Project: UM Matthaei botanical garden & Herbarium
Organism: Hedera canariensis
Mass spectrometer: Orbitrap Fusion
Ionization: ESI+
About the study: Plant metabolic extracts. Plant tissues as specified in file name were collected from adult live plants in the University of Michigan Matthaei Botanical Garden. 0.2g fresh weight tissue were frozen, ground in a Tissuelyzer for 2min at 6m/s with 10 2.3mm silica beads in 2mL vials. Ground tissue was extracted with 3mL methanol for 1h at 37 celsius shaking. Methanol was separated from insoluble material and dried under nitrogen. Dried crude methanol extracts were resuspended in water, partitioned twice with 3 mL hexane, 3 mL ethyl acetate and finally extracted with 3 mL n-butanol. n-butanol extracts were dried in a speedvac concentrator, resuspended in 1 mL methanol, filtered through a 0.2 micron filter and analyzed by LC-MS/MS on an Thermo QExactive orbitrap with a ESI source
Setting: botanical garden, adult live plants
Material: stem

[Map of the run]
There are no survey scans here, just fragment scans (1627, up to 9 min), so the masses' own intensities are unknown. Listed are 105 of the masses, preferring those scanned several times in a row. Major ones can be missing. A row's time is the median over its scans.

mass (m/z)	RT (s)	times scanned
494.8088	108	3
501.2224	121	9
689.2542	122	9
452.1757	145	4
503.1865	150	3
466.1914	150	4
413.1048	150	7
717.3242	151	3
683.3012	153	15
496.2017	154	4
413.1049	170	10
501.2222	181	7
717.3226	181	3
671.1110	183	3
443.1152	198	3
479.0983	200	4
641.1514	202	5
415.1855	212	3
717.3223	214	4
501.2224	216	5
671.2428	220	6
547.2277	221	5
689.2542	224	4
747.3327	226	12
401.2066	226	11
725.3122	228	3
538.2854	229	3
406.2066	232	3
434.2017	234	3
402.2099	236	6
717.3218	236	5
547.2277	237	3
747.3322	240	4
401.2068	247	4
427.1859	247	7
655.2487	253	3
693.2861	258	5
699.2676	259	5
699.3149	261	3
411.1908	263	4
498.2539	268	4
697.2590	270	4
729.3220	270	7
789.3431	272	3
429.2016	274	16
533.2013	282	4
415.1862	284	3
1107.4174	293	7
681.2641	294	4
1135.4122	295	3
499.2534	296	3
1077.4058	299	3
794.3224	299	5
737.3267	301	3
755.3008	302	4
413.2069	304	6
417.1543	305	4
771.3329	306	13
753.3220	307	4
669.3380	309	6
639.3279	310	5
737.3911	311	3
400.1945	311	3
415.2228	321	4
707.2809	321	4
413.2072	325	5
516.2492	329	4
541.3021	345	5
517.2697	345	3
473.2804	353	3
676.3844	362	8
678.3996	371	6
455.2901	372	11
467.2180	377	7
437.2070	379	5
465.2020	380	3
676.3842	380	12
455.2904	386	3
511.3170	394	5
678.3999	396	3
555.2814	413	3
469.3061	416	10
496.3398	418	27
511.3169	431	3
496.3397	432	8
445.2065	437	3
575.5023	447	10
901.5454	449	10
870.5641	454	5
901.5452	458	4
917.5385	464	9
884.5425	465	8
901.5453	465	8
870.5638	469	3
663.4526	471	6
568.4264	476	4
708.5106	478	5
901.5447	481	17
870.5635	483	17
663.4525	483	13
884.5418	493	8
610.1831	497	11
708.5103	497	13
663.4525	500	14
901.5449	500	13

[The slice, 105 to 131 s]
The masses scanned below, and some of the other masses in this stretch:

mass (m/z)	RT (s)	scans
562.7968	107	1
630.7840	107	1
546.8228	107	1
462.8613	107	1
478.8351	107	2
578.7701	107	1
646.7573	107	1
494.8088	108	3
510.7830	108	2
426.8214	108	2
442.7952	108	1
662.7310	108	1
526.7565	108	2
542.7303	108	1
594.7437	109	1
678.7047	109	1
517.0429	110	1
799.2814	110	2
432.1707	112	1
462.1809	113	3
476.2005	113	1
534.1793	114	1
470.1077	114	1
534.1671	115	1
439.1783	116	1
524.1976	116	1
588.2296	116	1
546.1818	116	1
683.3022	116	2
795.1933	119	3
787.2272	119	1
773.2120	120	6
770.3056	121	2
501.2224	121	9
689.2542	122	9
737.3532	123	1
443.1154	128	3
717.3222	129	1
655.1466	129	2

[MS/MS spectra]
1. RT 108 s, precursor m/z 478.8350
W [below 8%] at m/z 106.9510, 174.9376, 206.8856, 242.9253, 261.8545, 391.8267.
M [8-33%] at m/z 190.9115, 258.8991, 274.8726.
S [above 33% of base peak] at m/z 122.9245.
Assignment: Reads as inorganic or metal-containing ion. Estimated probability 0.80.

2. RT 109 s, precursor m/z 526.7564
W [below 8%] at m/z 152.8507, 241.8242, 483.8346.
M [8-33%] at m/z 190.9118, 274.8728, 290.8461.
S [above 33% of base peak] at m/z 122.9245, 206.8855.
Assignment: Reads as inorganic or metal-containing ion. Estimated probability 0.80.

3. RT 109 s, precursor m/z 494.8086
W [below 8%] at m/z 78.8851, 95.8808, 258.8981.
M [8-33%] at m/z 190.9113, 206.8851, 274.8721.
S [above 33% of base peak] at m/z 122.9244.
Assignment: Reads as inorganic or metal-containing ion. Estimated probability 0.80.

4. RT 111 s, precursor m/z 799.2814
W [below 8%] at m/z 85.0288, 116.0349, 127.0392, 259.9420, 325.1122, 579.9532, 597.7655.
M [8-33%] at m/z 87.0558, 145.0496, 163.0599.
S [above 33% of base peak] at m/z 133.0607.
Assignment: By mass alone: 163.0599 C6H11O5+, 145.0496 C6H9O4+.

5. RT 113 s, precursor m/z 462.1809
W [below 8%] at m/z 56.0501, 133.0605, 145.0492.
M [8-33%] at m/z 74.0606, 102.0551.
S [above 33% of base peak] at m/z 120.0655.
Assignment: Ranked ion formulas (unconfirmed): C16H32NO14+, score 0.71. By mass alone: 120.0655 C4H10NO3+, 102.0551 C4H8NO2+.

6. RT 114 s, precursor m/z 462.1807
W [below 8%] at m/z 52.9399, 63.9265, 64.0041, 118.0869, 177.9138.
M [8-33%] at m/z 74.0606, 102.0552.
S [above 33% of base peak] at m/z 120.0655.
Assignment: Ranked ion formulas (unconfirmed): C16H32NO14+, score 0.55. By mass alone: 120.0655 C4H10NO3+, 102.0552 C4H8NO2+.

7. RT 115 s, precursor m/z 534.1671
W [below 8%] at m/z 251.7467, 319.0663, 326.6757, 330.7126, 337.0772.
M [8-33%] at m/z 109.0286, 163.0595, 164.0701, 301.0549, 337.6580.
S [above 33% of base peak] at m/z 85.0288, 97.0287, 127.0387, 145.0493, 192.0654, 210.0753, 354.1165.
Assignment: Ion formula C18H32NO17+; adduct and structure open. A better scan would help confirm this. Estimated probability 0.94.
Peak assignments: 210.0753: C10H12NO4+; 192.0654: C10H10NO3+; 164.0701: C9H10NO2+; 163.0595: C6H11O5+; 145.0493: C6H9O4+; 127.0387: C6H7O3+; 109.0286: C6H5O2+; 97.0287: C5H5O2+; 85.0288: C4H5O2+

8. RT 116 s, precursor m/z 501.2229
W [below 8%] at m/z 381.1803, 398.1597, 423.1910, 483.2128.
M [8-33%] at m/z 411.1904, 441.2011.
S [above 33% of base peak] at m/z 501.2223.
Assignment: Ion C26H33N2O8+, likely [M+H]+ of C26H32N2O8; structure open. Estimated probability 0.76.
Peak assignments: 501.2223: precursor; 483.2128: C26H31N2O7+ (H2O lost); 441.2011: C24H29N2O6+ (C2H4O2 lost); 423.1910: C24H27N2O5+ (C2H6O3 lost); 411.1904: C23H27N2O5+ (C3H6O3 lost); 398.1597: C22H24NO6+; 381.1803: C22H25N2O4+

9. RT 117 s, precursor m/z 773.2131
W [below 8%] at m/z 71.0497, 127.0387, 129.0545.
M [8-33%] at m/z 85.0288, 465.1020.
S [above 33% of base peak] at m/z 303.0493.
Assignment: Ion C33H41O21+, likely [M+H]+ of C33H40O21; structure open. Estimated probability 1.00.
Peak assignments: 465.1020: C21H21O12+; 303.0493: C15H11O7+; 129.0545: C6H9O3+; 85.0288: C4H5O2+; 71.0497: C4H7O+
Ranked candidates for C33H40O21 [M+H]+: CC1OC(OC2C(Oc3c(-c4ccc(O)c(O)c4)oc4cc(OC5OC(CO)C(O)C(O)C5O)cc(O)c4c3=O)OC(CO)C(O)C2O)C(O)C(O)C1O: 0.08; CC1OC(OCC2OC(Oc3c(-c4ccc(O)cc4)oc4cc(O)c(OC5OC(CO)C(O)C(O)C5O)c(O)c4c3=O)C(O)C(O)C2O)C(O)C(O)C1O: 0.04; CC1OC(OCC2OC(Oc3cc(O)c4c(=O)c(OC5OC(CO)C(O)C(O)C5O)c(-c5ccc(O)c(O)c5)oc4c3)C(O)C(O)C2O)C(O)C(O)C1O: 0.03; not listed: 0.85

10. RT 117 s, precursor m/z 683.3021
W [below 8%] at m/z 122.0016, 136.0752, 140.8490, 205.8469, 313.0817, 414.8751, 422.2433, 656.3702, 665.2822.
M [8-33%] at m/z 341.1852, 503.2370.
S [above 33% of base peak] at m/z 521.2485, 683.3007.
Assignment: Ion formula probably C32H47N2O14+. This ion alone may not settle the call. Estimated probability 0.55.
Peak assignments: 683.3007: precursor; 521.2485: C26H37N2O9+; 503.2370: C26H35N2O8+; 341.1852: C20H25N2O3+

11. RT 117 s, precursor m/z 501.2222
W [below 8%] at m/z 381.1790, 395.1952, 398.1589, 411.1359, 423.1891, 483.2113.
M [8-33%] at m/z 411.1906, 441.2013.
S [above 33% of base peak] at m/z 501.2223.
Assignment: Ion C26H33N2O8+, likely [M+H]+ of C26H32N2O8; structure open. Estimated probability 0.76.
Peak assignments: 501.2223: precursor; 483.2113: C26H31N2O7+ (H2O lost); 441.2013: C24H29N2O6+ (C2H4O2 lost); 411.1906: C23H27N2O5+ (C3H6O3 lost); 398.1589: C22H24NO6+

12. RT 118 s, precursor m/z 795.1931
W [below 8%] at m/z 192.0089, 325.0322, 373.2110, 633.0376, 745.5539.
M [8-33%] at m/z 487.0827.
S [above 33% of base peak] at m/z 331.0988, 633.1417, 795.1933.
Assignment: Ion C33H40NaO21+, likely [M+Na]+ of C33H40O21; structure open. Estimated probability 0.99.
Peak assignments: 795.1933: precursor; 633.1417: C27H30NaO16+; 487.0827: C21H20NaO12+; 331.0988: C12H20NaO9+; 325.0322: C15H10NaO7+
Ranked candidates for C33H40O21 [M+Na]+: quercetin 3-rutinoside-7-galactoside, CC1OC(OCC2OC(Oc3c(-c4ccc(O)c(O)c4)oc4cc(OC5OC(CO)C(O)C(O)C5O)cc(O)c4c3=O)C(O)C(O)C2O)C(O)C(O)C1O: 0.15; CC1OC(Oc2cc(O)c3c(=O)c(OC4OC(CO)C(O)C(O)C4O)c(-c4ccc(O)c(O)c4)oc3c2)C(O)C(O)C1OC1OC(CO)C(O)C(O)C1O: 0.06; not listed: 0.79

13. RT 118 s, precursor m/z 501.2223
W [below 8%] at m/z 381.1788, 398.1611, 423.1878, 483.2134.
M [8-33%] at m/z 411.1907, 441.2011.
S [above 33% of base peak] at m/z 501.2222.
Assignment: Ion C26H33N2O8+, likely [M+H]+ of C26H32N2O8; structure open. Estimated probability 0.76.
Peak assignments: 501.2222: precursor; 441.2011: C24H29N2O6+ (C2H4O2 lost); 411.1907: C23H27N2O5+ (C3H6O3 lost)

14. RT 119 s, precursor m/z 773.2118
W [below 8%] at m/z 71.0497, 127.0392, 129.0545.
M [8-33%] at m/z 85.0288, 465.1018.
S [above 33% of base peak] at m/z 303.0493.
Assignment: Ion C33H41O21+, likely [M+H]+ of C33H40O21; structure open. Estimated probability 1.00. Class: Flavonoids.
Peak assignments: 465.1018: C21H21O12+; 303.0493: C15H11O7+; 85.0288: C4H5O2+; 71.0497: C4H7O+
Ranked candidates for C33H40O21 [M+H]+: CC1OC(OC2C(Oc3c(-c4ccc(O)c(O)c4)oc4cc(OC5OC(CO)C(O)C(O)C5O)cc(O)c4c3=O)OC(CO)C(O)C2O)C(O)C(O)C1O: 0.08; CC1OC(OCC2OC(Oc3c(-c4ccc(O)cc4)oc4cc(O)c(OC5OC(CO)C(O)C(O)C5O)c(O)c4c3=O)C(O)C(O)C2O)C(O)C(O)C1O: 0.04; CC1OC(OCC2OC(Oc3cc(O)c4c(=O)c(OC5OC(CO)C(O)C(O)C5O)c(-c5ccc(O)c(O)c5)oc4c3)C(O)C(O)C2O)C(O)C(O)C1O: 0.03; not listed: 0.85

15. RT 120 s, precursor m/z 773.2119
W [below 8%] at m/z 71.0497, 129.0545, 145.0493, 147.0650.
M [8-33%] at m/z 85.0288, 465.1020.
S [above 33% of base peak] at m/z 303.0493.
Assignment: Ion C33H41O21+, likely [M+H]+ of C33H40O21; structure open. Estimated probability 1.00.
Peak assignments: 465.1020: C21H21O12+; 303.0493: C15H11O7+; 85.0288: C4H5O2+; 71.0497: C4H7O+
Ranked candidates for C33H40O21 [M+H]+: CC1OC(OC2C(Oc3c(-c4ccc(O)c(O)c4)oc4cc(OC5OC(CO)C(O)C(O)C5O)cc(O)c4c3=O)OC(CO)C(O)C2O)C(O)C(O)C1O: 0.08; CC1OC(OCC2OC(Oc3c(-c4ccc(O)cc4)oc4cc(O)c(OC5OC(CO)C(O)C(O)C5O)c(O)c4c3=O)C(O)C(O)C2O)C(O)C(O)C1O: 0.04; CC1OC(OCC2OC(Oc3cc(O)c4c(=O)c(OC5OC(CO)C(O)C(O)C5O)c(-c5ccc(O)c(O)c5)oc4c3)C(O)C(O)C2O)C(O)C(O)C1O: 0.03; not listed: 0.85

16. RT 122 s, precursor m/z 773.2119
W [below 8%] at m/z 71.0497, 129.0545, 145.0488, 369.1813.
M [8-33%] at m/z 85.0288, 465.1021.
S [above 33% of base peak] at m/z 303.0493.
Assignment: Ion C33H41O21+, likely [M+H]+ of C33H40O21; structure open. Estimated probability 1.00.
Peak assignments: 465.1021: C21H21O12+; 303.0493: C15H11O7+; 129.0545: C6H9O3+; 85.0288: C4H5O2+; 71.0497: C4H7O+
Ranked candidates for C33H40O21 [M+H]+: CC1OC(OC2C(Oc3c(-c4ccc(O)c(O)c4)oc4cc(OC5OC(CO)C(O)C(O)C5O)cc(O)c4c3=O)OC(CO)C(O)C2O)C(O)C(O)C1O: 0.08; CC1OC(OCC2OC(Oc3c(-c4ccc(O)cc4)oc4cc(O)c(OC5OC(CO)C(O)C(O)C5O)c(O)c4c3=O)C(O)C(O)C2O)C(O)C(O)C1O: 0.04; CC1OC(OCC2OC(Oc3cc(O)c4c(=O)c(OC5OC(CO)C(O)C(O)C5O)c(-c5ccc(O)c(O)c5)oc4c3)C(O)C(O)C2O)C(O)C(O)C1O: 0.03; not listed: 0.85

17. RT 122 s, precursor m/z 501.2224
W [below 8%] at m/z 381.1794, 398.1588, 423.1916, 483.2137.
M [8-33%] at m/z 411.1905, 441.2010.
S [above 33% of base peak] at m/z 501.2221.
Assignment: Ion C26H33N2O8+, likely [M+H]+ of C26H32N2O8; structure open. Estimated probability 0.76.
Peak assignments: 501.2221: precursor; 441.2010: C24H29N2O6+ (C2H4O2 lost); 423.1916: C24H27N2O5+ (C2H6O3 lost); 411.1905: C23H27N2O5+ (C3H6O3 lost); 398.1588: C22H24NO6+; 381.1794: C22H25N2O4+

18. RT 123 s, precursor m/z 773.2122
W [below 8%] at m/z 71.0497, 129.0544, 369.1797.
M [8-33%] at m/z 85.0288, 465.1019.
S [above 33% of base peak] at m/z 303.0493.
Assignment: Ion C33H41O21+, likely [M+H]+ of C33H40O21; structure open. Estimated probability 1.00.
Peak assignments: 465.1019: C21H21O12+; 303.0493: C15H11O7+; 85.0288: C4H5O2+; 71.0497: C4H7O+
Ranked candidates for C33H40O21 [M+H]+: CC1OC(OC2C(Oc3c(-c4ccc(O)c(O)c4)oc4cc(OC5OC(CO)C(O)C(O)C5O)cc(O)c4c3=O)OC(CO)C(O)C2O)C(O)C(O)C1O: 0.08; CC1OC(OCC2OC(Oc3c(-c4ccc(O)cc4)oc4cc(O)c(OC5OC(CO)C(O)C(O)C5O)c(O)c4c3=O)C(O)C(O)C2O)C(O)C(O)C1O: 0.04; CC1OC(OCC2OC(Oc3cc(O)c4c(=O)c(OC5OC(CO)C(O)C(O)C5O)c(-c5ccc(O)c(O)c5)oc4c3)C(O)C(O)C2O)C(O)C(O)C1O: 0.03; not listed: 0.85

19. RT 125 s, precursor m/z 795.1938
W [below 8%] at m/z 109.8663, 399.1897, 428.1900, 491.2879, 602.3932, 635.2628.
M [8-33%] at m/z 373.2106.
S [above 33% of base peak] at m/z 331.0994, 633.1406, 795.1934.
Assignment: Ion C33H40NaO21+, likely [M+Na]+ of C33H40O21; structure open. Estimated probability 0.96.
Peak assignments: 795.1934: precursor; 633.1406: C27H30NaO16+; 331.0994: C12H20NaO9+
Ranked candidates for C33H40O21 [M+Na]+: quercetin 3-rutinoside-7-galactoside, CC1OC(OCC2OC(Oc3c(-c4ccc(O)c(O)c4)oc4cc(OC5OC(CO)C(O)C(O)C5O)cc(O)c4c3=O)C(O)C(O)C2O)C(O)C(O)C1O: 0.15; CC1OC(Oc2cc(O)c3c(=O)c(OC4OC(CO)C(O)C(O)C4O)c(-c4ccc(O)c(O)c4)oc3c2)C(O)C(O)C1OC1OC(CO)C(O)C(O)C1O: 0.06; not listed: 0.79

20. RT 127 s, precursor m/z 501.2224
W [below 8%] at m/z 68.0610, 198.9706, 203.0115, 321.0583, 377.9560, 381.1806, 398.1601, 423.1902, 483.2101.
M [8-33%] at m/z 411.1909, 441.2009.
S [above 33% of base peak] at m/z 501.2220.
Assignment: Ion C26H33N2O8+, likely [M+H]+ of C26H32N2O8; structure open. Estimated probability 0.76.
Peak assignments: 501.2220: precursor; 441.2009: C24H29N2O6+ (C2H4O2 lost); 423.1902: C24H27N2O5+ (C2H6O3 lost); 411.1909: C23H27N2O5+ (C3H6O3 lost); 398.1601: C22H24NO6+; 381.1806: C22H25N2O4+

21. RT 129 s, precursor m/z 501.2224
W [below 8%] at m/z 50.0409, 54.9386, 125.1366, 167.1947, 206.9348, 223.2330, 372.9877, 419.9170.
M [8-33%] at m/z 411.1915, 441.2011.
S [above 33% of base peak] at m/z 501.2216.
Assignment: Ion C26H33N2O8+, likely [M+H]+ of C26H32N2O8; structure open. A better scan would help confirm this. Estimated probability 0.71.
Peak assignments: 501.2216: precursor; 441.2011: C24H29N2O6+ (C2H4O2 lost); 411.1915: C23H27N2O5+ (C3H6O3 lost)

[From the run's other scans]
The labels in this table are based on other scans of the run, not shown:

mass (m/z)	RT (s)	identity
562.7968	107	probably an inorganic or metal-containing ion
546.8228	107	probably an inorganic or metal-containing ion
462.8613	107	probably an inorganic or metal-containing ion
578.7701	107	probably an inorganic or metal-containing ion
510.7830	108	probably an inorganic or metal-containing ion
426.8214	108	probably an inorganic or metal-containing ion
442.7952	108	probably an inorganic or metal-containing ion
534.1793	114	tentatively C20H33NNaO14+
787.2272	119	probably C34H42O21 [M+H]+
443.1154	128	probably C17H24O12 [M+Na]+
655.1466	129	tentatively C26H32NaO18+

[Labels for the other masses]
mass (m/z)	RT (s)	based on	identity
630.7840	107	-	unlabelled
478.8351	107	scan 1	probably an inorganic or metal-containing ion
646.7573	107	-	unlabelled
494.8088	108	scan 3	probably an inorganic or metal-containing ion
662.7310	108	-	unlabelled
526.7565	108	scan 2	probably an inorganic or metal-containing ion
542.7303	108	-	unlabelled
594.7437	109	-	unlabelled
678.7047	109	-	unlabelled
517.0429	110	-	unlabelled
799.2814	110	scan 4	unlabelled
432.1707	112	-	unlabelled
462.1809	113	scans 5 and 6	unlabelled
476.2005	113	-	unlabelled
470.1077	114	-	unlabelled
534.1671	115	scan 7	probably C18H32NO17+
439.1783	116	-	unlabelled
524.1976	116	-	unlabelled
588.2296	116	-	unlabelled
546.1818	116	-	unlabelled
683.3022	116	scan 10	tentatively C32H47N2O14+
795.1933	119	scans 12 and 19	probably C33H40O21 [M+Na]+
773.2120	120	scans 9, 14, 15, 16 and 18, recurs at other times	probably C33H40O21 [M+H]+ (perhaps background, or a peak's tail)
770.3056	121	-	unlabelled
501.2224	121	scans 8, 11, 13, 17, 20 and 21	probably C26H32N2O8 [M+H]+
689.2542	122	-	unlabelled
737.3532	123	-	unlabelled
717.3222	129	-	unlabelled